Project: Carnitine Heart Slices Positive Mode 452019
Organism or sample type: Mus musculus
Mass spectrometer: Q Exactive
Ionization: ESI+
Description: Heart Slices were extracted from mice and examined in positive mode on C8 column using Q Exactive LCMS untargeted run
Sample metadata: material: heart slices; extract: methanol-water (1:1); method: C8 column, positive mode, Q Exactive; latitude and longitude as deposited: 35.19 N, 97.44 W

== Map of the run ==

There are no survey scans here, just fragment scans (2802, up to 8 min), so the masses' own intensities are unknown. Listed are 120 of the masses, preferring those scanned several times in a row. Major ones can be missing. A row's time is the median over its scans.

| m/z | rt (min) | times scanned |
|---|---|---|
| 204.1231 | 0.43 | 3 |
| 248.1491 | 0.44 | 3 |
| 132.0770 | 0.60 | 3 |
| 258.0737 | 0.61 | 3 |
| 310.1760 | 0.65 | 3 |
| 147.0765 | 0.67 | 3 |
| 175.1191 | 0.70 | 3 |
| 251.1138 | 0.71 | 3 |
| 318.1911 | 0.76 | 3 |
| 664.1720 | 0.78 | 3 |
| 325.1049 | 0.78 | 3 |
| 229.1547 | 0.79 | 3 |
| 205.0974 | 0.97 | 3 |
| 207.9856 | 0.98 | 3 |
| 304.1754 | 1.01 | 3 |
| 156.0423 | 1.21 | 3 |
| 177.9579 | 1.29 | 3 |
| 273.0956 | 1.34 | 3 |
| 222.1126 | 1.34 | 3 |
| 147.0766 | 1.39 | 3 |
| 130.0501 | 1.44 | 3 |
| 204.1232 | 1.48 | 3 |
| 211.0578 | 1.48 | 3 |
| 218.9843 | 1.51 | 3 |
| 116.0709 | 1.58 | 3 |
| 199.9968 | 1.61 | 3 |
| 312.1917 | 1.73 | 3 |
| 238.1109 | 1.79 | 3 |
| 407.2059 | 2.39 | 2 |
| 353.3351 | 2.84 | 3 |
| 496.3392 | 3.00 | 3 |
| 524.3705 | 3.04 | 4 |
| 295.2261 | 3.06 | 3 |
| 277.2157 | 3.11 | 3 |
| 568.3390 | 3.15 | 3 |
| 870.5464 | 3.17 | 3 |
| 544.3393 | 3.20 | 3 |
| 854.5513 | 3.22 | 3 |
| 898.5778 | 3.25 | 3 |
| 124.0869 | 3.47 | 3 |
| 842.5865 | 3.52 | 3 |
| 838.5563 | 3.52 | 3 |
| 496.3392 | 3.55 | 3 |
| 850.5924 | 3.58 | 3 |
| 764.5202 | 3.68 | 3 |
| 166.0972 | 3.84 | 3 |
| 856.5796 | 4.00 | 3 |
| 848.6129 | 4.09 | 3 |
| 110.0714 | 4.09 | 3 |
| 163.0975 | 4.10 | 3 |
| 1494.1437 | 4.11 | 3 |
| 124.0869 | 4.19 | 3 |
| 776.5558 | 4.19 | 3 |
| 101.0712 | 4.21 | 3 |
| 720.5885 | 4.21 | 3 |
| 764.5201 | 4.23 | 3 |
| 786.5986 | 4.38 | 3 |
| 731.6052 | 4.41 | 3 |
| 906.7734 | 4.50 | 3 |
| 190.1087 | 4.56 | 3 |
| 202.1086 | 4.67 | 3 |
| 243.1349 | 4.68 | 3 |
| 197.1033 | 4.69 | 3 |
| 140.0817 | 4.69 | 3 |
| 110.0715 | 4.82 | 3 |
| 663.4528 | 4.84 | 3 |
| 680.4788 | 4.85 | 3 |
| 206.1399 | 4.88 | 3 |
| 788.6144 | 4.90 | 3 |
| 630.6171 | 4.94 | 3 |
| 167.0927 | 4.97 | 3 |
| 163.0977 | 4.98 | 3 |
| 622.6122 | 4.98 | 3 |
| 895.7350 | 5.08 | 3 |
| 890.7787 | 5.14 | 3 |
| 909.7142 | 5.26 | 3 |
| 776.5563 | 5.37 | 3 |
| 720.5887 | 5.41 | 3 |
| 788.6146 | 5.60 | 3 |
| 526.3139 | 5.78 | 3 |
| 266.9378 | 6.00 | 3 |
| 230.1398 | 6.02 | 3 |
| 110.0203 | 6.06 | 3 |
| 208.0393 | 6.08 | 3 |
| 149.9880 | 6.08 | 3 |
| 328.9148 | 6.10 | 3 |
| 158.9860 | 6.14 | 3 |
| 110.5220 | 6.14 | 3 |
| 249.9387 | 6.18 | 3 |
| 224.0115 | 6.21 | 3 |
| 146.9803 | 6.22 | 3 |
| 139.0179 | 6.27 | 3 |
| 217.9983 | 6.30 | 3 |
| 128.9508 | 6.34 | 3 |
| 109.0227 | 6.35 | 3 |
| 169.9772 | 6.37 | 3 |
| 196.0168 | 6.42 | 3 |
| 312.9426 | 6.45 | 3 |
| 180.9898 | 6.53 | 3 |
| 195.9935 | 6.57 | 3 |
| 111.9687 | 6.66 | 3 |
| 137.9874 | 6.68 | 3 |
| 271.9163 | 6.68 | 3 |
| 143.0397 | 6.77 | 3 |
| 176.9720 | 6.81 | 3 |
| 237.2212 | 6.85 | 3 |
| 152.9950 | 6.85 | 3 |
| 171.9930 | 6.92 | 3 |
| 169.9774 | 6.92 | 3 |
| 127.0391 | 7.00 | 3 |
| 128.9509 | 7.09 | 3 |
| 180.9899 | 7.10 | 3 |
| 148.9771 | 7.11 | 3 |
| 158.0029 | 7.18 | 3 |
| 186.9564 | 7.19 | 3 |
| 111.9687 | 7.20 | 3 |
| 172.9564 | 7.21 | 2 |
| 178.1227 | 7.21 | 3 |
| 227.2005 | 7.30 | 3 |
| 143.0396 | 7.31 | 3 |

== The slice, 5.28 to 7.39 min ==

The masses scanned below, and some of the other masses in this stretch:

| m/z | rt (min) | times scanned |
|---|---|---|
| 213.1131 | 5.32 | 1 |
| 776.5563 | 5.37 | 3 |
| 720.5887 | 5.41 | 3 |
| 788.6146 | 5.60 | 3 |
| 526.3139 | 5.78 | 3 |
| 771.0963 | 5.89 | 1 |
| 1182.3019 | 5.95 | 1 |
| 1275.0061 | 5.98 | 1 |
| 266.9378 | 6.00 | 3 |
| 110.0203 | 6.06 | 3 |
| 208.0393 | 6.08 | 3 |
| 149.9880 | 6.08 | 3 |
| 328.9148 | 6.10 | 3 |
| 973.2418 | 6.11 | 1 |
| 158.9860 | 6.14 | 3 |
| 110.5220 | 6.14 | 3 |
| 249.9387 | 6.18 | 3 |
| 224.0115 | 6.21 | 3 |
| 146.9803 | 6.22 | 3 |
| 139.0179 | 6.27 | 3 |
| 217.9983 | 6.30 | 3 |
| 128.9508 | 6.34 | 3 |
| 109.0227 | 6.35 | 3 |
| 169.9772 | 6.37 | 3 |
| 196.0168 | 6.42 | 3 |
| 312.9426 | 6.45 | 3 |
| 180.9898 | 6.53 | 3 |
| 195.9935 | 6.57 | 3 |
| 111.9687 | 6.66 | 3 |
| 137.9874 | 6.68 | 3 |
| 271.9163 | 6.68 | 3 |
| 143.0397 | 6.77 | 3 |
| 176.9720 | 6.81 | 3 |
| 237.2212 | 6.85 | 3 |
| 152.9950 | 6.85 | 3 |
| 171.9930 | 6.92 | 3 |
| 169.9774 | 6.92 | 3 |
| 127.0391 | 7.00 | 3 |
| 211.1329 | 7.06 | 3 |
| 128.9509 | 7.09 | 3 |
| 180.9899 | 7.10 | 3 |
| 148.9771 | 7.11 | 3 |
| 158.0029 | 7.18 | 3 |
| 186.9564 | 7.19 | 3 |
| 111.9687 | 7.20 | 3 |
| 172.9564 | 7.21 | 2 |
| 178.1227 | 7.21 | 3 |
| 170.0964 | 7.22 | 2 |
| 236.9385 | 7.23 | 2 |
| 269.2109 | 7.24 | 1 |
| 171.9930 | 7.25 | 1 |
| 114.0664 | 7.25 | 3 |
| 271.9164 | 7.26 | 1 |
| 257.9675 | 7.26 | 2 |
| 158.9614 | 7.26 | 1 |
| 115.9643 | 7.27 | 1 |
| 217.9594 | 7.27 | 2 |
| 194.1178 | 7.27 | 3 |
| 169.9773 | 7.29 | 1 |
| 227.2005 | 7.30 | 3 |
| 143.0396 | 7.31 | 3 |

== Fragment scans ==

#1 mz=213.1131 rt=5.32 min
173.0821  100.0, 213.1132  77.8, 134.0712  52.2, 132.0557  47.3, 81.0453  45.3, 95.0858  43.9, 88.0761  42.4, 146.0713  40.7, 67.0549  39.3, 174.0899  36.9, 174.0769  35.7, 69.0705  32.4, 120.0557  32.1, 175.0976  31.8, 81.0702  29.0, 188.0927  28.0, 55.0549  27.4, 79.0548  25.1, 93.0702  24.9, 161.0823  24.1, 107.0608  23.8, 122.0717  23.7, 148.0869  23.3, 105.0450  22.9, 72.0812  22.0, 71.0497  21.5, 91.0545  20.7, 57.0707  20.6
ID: Tentative composition C12H13N4+.
Peaks: m/z 55.0549 C4H7+; m/z 57.0707 C4H9+; m/z 67.0549 C5H7+; m/z 69.0705 C5H9+; m/z 79.0548 C6H7+; m/z 81.0453 C4H5N2+; m/z 81.0702 C6H9+; m/z 91.0545 C7H7+; m/z 93.0702 C7H9+; m/z 105.0450 C6H5N2+; m/z 107.0608 C6H7N2+; m/z 120.0557 C6H6N3+ loss of C6H7N; m/z 122.0717 C6H8N3+ loss of C6H5N; m/z 132.0557 C7H6N3+ loss of C5H7N; m/z 134.0712 C7H8N3+ loss of C5H5N; m/z 146.0713 C8H8N3+ loss of C4H5N; m/z 148.0869 C8H10N3+ loss of C4H3N; m/z 161.0823 C8H9N4+ loss of C4H4; m/z 173.0821 C9H9N4+ loss of C3H4; m/z 174.0899 C9H10N4+•; m/z 175.0976 C9H11N4+ loss of C3H2; m/z 213.1132 C12H13N4+ precursor
Structure candidates for C12H12N4 [M+H]+, most likely first: 28% Chrysoidine G, Nc1ccc(N=Nc2ccccc2)c(N)c1; 72% other

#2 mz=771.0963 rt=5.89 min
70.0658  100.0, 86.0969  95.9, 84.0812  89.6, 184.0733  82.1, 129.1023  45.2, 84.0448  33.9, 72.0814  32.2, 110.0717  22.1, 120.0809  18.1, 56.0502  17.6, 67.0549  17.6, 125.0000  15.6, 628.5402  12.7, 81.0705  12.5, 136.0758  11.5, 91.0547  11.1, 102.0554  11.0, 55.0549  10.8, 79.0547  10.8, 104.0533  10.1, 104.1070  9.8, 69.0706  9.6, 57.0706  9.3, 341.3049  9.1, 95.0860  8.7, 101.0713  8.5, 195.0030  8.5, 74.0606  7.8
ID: Low-mass fragments fit 120.0809 C8H10N+, 110.0717 C5H8N3+, 104.1070 C5H14NO+, 102.0554 C4H8NO2+, 101.0713 C4H9N2O+, 95.0860 C7H11+, 91.0547 C7H7+, 86.0969 C5H12N+, 84.0812 C5H10N+, 84.0448 C4H6NO+, 81.0705 C6H9+, 79.0547 C6H7+, 74.0606 C3H8NO+, 72.0814 C4H10N+, 70.0658 C4H8N+, 69.0706 C5H9+, 67.0549 C5H7+, 57.0706 C4H9+, 56.0502 C3H6N+, 55.0549 C4H7+. Possible markers: 120.0809 (phenylalanine immonium), 110.0717 (histidine immonium), 84.0812 (lysine or pipecolate immonium).

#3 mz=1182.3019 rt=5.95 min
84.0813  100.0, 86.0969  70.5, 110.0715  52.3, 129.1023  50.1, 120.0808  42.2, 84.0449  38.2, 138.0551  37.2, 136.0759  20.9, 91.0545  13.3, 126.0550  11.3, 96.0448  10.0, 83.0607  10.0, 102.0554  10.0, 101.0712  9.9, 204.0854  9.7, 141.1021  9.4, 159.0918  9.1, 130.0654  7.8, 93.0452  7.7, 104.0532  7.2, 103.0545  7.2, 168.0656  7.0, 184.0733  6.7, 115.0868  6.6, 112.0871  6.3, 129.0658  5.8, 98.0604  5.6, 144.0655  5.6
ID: Low-mass fragments fit 159.0918 C10H11N2+, 144.0655 C6H10NO3+, 130.0654 C9H8N+, 129.0658 C5H9N2O2+, 120.0808 C8H10N+, 115.0868 C5H11N2O+, 112.0871 C5H10N3+, 110.0715 C5H8N3+, 103.0545 C8H7+, 102.0554 C4H8NO2+, 101.0712 C4H9N2O+, 98.0604 C5H8NO+, 96.0448 C5H6NO+, 93.0452 C5H5N2+, 91.0545 C7H7+, 86.0969 C5H12N+, 84.0813 C5H10N+, 84.0449 C4H6NO+, 83.0607 C4H7N2+. Possible markers: 120.0808 (phenylalanine immonium), 110.0715 (histidine immonium), 84.0813 (lysine or pipecolate immonium).

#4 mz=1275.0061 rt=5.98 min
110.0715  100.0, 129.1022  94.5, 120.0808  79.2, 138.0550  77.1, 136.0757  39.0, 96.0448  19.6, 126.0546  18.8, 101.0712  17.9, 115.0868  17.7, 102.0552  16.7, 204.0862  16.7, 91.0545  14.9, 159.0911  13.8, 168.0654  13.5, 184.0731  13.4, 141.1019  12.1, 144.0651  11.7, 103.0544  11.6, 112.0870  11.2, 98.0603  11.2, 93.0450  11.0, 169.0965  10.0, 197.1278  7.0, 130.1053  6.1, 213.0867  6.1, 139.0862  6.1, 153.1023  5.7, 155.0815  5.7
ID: Low-mass fragments fit 144.0651 C6H10NO3+, 120.0808 C8H10N+, 115.0868 C5H11N2O+, 112.0870 C5H10N3+, 110.0715 C5H8N3+, 103.0544 C8H7+, 102.0552 C4H8NO2+, 101.0712 C4H9N2O+, 98.0603 C5H8NO+, 96.0448 C5H6NO+, 93.0450 C5H5N2+, 91.0545 C7H7+. Possible markers: 120.0808 (phenylalanine immonium), 110.0715 (histidine immonium).

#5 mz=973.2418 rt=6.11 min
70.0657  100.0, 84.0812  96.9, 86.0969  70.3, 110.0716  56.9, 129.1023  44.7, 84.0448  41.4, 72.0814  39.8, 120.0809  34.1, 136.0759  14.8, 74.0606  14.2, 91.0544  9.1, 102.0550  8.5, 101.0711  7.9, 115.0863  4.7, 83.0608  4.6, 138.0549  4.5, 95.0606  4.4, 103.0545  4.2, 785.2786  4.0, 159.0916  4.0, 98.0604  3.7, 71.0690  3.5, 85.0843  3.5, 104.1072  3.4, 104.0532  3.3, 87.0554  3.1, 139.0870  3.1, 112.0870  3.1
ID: Low-mass fragments fit 120.0809 C8H10N+, 110.0716 C5H8N3+, 102.0550 C4H8NO2+, 101.0711 C4H9N2O+, 91.0544 C7H7+, 86.0969 C5H12N+, 84.0812 C5H10N+, 84.0448 C4H6NO+, 74.0606 C3H8NO+, 72.0814 C4H10N+, 70.0657 C4H8N+. Possible markers: 120.0809 (phenylalanine immonium), 110.0716 (histidine immonium), 84.0812 (lysine or pipecolate immonium).

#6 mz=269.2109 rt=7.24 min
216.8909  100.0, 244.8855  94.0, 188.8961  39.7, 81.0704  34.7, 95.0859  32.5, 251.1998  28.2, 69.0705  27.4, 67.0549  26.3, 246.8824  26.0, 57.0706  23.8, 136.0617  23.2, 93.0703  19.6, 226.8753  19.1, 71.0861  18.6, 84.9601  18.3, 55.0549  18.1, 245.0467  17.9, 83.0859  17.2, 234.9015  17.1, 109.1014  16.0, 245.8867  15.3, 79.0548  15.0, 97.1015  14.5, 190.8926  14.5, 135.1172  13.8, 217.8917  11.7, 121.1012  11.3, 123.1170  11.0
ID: The ion is C16H29O3+. Some main peaks are unassigned, so the spectrum may be mixed.

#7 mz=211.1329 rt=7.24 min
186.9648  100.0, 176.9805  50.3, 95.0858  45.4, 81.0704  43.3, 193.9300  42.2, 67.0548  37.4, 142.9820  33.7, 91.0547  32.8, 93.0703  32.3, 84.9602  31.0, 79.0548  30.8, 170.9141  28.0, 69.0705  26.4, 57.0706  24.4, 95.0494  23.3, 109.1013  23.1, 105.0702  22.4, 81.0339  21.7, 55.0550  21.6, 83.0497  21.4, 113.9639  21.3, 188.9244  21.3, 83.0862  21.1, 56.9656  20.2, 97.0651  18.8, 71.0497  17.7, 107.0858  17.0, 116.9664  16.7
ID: Tentative composition C12H19O3+.
Peaks: m/z 55.0550 C4H7+; m/z 57.0706 C4H9+; m/z 67.0548 C5H7+; m/z 69.0705 C5H9+; m/z 71.0497 C4H7O+; m/z 79.0548 C6H7+; m/z 81.0339 C5H5O+; m/z 81.0704 C6H9+; m/z 83.0497 C5H7O+; m/z 83.0862 C6H11+; m/z 91.0547 C7H7+; m/z 93.0703 C7H9+; m/z 95.0494 C6H7O+; m/z 95.0858 C7H11+; m/z 97.0651 C6H9O+; m/z 105.0702 C8H9+; m/z 107.0858 C8H11+; m/z 109.1013 C8H13+

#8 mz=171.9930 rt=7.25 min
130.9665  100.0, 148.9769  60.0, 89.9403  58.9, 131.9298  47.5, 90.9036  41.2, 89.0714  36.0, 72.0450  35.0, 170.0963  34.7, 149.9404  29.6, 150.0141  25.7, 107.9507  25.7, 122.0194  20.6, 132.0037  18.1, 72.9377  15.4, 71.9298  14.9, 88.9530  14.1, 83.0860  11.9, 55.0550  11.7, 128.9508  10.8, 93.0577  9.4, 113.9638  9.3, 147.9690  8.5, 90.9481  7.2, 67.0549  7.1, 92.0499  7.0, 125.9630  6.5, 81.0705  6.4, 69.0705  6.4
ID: Reads as inorganic or metal-containing ion. A better scan would help confirm this.

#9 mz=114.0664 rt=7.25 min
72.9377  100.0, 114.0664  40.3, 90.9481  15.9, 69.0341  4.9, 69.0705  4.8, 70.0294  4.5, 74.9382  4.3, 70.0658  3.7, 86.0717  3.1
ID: Tentative composition C4H8N3O+. Some main peaks are unassigned, so the spectrum may be mixed.

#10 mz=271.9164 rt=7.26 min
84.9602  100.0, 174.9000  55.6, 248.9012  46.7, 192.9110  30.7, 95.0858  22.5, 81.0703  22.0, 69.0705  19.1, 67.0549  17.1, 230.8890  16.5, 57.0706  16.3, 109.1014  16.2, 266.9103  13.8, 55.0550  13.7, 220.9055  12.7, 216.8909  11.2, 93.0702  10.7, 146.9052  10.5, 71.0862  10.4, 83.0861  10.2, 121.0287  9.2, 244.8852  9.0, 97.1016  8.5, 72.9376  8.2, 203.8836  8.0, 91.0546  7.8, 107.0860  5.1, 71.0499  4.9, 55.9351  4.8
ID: Reads as inorganic or metal-containing ion.

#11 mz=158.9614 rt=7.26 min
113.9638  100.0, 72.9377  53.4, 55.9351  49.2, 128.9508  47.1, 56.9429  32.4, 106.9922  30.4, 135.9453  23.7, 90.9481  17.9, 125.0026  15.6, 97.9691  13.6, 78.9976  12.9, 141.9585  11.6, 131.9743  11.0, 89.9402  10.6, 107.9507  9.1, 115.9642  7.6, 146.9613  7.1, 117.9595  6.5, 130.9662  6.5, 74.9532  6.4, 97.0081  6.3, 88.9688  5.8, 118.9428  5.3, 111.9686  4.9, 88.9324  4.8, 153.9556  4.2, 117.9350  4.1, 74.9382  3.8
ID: Reads as salt cluster ion.

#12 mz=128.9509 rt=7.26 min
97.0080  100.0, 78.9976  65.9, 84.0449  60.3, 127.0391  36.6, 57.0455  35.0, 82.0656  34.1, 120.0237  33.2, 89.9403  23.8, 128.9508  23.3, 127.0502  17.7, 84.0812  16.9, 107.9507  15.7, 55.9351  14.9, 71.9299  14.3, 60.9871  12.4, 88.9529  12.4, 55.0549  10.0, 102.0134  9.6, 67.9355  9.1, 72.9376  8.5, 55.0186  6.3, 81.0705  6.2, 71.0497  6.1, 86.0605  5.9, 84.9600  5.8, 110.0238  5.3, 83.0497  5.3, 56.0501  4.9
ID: Unknown.

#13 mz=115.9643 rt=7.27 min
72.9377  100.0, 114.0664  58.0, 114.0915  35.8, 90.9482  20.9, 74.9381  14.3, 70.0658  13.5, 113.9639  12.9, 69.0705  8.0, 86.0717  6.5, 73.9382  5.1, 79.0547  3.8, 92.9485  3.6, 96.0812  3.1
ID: Unknown.

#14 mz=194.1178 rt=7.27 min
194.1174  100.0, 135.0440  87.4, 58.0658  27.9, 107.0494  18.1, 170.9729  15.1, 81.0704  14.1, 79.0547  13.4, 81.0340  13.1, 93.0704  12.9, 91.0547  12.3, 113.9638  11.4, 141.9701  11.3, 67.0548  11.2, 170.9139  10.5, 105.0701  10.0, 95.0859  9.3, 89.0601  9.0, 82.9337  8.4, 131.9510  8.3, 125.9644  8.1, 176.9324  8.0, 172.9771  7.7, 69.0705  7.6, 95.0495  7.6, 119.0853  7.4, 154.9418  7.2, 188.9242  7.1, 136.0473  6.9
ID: C11H16NO2+; most likely C11H15NO2 as [M+H]+. No structure assigned.
Peaks: m/z 58.0658 C3H8N+; m/z 67.0548 C5H7+; m/z 69.0705 C5H9+; m/z 79.0547 C6H7+; m/z 81.0340 C5H5O+; m/z 81.0704 C6H9+; m/z 91.0547 C7H7+; m/z 93.0704 C7H9+; m/z 95.0495 C6H7O+ loss of C5H9NO; m/z 95.0859 C7H11+ loss of C4H5NO2; m/z 105.0701 C8H9+ loss of C3H7NO2; m/z 107.0494 C7H7O+ loss of C4H9NO; m/z 119.0853 C9H11+ loss of C2H5NO2; m/z 135.0440 C8H7O2+ loss of C3H9N; m/z 194.1174 C11H16NO2+ precursor

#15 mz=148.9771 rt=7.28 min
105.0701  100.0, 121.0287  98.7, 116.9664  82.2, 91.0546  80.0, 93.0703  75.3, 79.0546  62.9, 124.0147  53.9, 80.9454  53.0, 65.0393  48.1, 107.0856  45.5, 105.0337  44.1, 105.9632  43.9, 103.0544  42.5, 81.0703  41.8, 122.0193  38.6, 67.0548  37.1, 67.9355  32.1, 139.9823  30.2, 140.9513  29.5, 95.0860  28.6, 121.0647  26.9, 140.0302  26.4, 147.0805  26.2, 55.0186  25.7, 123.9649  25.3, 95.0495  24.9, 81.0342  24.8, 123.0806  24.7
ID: No confident match or formula.

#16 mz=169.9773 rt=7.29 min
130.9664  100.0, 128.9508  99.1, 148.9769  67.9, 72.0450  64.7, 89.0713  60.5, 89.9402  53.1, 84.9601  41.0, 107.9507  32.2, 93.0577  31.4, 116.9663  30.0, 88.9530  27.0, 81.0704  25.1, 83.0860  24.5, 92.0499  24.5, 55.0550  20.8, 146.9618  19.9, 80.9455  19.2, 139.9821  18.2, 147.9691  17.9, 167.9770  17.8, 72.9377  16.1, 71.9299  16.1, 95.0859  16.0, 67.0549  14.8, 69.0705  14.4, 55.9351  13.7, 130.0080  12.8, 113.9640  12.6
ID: Reads as inorganic or metal-containing ion.

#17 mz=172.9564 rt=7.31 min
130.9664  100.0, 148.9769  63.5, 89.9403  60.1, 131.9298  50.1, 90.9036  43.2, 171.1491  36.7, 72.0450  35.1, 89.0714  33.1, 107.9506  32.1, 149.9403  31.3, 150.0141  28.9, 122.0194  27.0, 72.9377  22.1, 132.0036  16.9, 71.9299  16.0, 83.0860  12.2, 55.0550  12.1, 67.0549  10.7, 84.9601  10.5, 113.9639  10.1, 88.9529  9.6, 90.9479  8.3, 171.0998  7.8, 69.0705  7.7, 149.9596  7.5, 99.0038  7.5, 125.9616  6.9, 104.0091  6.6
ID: Reads as inorganic or metal-containing ion.

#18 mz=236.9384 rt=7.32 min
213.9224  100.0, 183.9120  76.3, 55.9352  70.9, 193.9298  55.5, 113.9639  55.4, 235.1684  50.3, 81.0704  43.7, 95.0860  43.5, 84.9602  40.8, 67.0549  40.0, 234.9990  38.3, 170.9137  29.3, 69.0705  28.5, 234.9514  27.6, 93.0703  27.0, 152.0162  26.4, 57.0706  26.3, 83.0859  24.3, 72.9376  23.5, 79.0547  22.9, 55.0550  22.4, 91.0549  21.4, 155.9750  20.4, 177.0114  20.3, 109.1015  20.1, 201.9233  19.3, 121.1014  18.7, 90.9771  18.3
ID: Reads as inorganic or metal-containing ion. A better scan would help confirm this.

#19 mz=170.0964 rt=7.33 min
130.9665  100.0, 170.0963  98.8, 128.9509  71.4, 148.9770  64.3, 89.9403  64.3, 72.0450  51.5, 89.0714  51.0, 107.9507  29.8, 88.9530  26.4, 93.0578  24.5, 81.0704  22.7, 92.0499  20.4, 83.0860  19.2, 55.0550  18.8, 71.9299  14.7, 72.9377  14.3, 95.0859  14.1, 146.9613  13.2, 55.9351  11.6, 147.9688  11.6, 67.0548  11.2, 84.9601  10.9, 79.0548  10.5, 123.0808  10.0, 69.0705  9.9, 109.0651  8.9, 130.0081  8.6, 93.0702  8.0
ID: Tentative composition C12H12N+. Some main peaks are unassigned, so the spectrum may be mixed.

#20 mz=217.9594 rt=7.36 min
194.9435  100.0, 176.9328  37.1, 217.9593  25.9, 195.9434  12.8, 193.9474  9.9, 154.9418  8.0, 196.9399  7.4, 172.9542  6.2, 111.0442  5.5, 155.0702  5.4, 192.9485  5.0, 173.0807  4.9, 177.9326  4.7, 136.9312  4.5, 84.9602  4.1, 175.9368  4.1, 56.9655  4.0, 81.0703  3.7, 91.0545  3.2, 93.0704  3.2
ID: Reads as inorganic or metal-containing ion.

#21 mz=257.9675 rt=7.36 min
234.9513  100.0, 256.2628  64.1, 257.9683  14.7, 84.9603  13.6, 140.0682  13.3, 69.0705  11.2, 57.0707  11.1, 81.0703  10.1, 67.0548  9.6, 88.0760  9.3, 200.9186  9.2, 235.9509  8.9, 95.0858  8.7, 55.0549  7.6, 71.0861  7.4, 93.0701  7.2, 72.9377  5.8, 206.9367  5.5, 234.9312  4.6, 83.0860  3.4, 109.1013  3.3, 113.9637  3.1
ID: Low-mass fragments fit 57.0707 C4H9+, 55.0549 C4H7+.

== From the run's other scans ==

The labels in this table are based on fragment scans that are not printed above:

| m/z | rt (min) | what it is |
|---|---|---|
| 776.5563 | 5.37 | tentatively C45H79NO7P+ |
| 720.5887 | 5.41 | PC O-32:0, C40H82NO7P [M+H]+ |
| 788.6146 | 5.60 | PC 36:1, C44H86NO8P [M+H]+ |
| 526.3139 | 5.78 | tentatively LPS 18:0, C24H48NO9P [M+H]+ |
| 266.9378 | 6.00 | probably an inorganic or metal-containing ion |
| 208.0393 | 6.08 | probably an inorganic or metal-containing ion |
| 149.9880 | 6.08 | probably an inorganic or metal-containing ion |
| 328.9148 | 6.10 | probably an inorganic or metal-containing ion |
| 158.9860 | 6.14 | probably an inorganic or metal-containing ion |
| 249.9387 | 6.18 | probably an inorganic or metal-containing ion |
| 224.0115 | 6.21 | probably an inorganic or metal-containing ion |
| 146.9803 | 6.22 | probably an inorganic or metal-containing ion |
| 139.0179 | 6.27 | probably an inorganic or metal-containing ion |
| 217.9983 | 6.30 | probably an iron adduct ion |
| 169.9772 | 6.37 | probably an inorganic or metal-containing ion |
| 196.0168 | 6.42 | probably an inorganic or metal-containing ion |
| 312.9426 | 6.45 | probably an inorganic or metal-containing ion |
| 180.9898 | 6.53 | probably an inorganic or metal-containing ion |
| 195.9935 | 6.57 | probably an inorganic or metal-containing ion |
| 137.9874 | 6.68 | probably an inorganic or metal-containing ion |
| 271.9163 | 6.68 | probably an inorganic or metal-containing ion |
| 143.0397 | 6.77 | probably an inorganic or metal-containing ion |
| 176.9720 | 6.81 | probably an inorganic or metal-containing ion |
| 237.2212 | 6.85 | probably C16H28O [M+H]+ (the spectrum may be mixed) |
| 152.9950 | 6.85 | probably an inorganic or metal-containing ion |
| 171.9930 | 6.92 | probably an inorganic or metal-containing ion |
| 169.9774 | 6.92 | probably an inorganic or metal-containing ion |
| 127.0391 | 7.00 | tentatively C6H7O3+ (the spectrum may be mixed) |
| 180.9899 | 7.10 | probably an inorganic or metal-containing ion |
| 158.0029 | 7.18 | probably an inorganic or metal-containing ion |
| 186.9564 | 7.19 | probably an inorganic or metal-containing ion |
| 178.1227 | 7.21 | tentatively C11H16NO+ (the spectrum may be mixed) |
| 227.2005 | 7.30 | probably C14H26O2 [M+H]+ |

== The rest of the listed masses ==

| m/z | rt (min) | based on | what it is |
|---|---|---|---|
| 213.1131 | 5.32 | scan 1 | tentatively C12H13N4+ |
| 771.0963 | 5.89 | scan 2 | unassigned |
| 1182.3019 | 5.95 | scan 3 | unassigned |
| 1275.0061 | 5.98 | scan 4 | unassigned |
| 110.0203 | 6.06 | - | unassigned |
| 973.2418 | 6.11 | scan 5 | unassigned |
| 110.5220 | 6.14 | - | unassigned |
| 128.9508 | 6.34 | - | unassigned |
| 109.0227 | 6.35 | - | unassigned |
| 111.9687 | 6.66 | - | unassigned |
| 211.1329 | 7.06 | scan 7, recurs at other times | tentatively C12H19O3+ (perhaps background, or a peak's tail) |
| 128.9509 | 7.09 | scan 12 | unassigned |
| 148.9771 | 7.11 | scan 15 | unassigned |
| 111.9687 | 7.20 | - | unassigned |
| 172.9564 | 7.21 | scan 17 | probably an inorganic or metal-containing ion |
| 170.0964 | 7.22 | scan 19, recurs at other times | tentatively C12H12N+ (the spectrum may be mixed) (perhaps background, or a peak's tail) |
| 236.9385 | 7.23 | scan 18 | probably an inorganic or metal-containing ion |
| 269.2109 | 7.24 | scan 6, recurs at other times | probably C16H29O3+ (the spectrum may be mixed) (perhaps background, or a peak's tail) |
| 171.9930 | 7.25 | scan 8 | probably an inorganic or metal-containing ion |
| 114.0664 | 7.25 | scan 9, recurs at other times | tentatively C4H8N3O+ (the spectrum may be mixed) (perhaps background, or a peak's tail) |
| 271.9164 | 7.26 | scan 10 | probably an inorganic or metal-containing ion |
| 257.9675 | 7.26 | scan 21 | unassigned |
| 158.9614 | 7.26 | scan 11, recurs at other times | probably a salt cluster ion (perhaps background, or a peak's tail) |
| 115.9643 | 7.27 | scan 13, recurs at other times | unassigned (perhaps background, or a peak's tail) |
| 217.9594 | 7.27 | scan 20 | probably an inorganic or metal-containing ion |
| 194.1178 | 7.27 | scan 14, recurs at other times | probably C11H15NO2 [M+H]+ (perhaps background, or a peak's tail) |
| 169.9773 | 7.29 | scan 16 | probably an inorganic or metal-containing ion |
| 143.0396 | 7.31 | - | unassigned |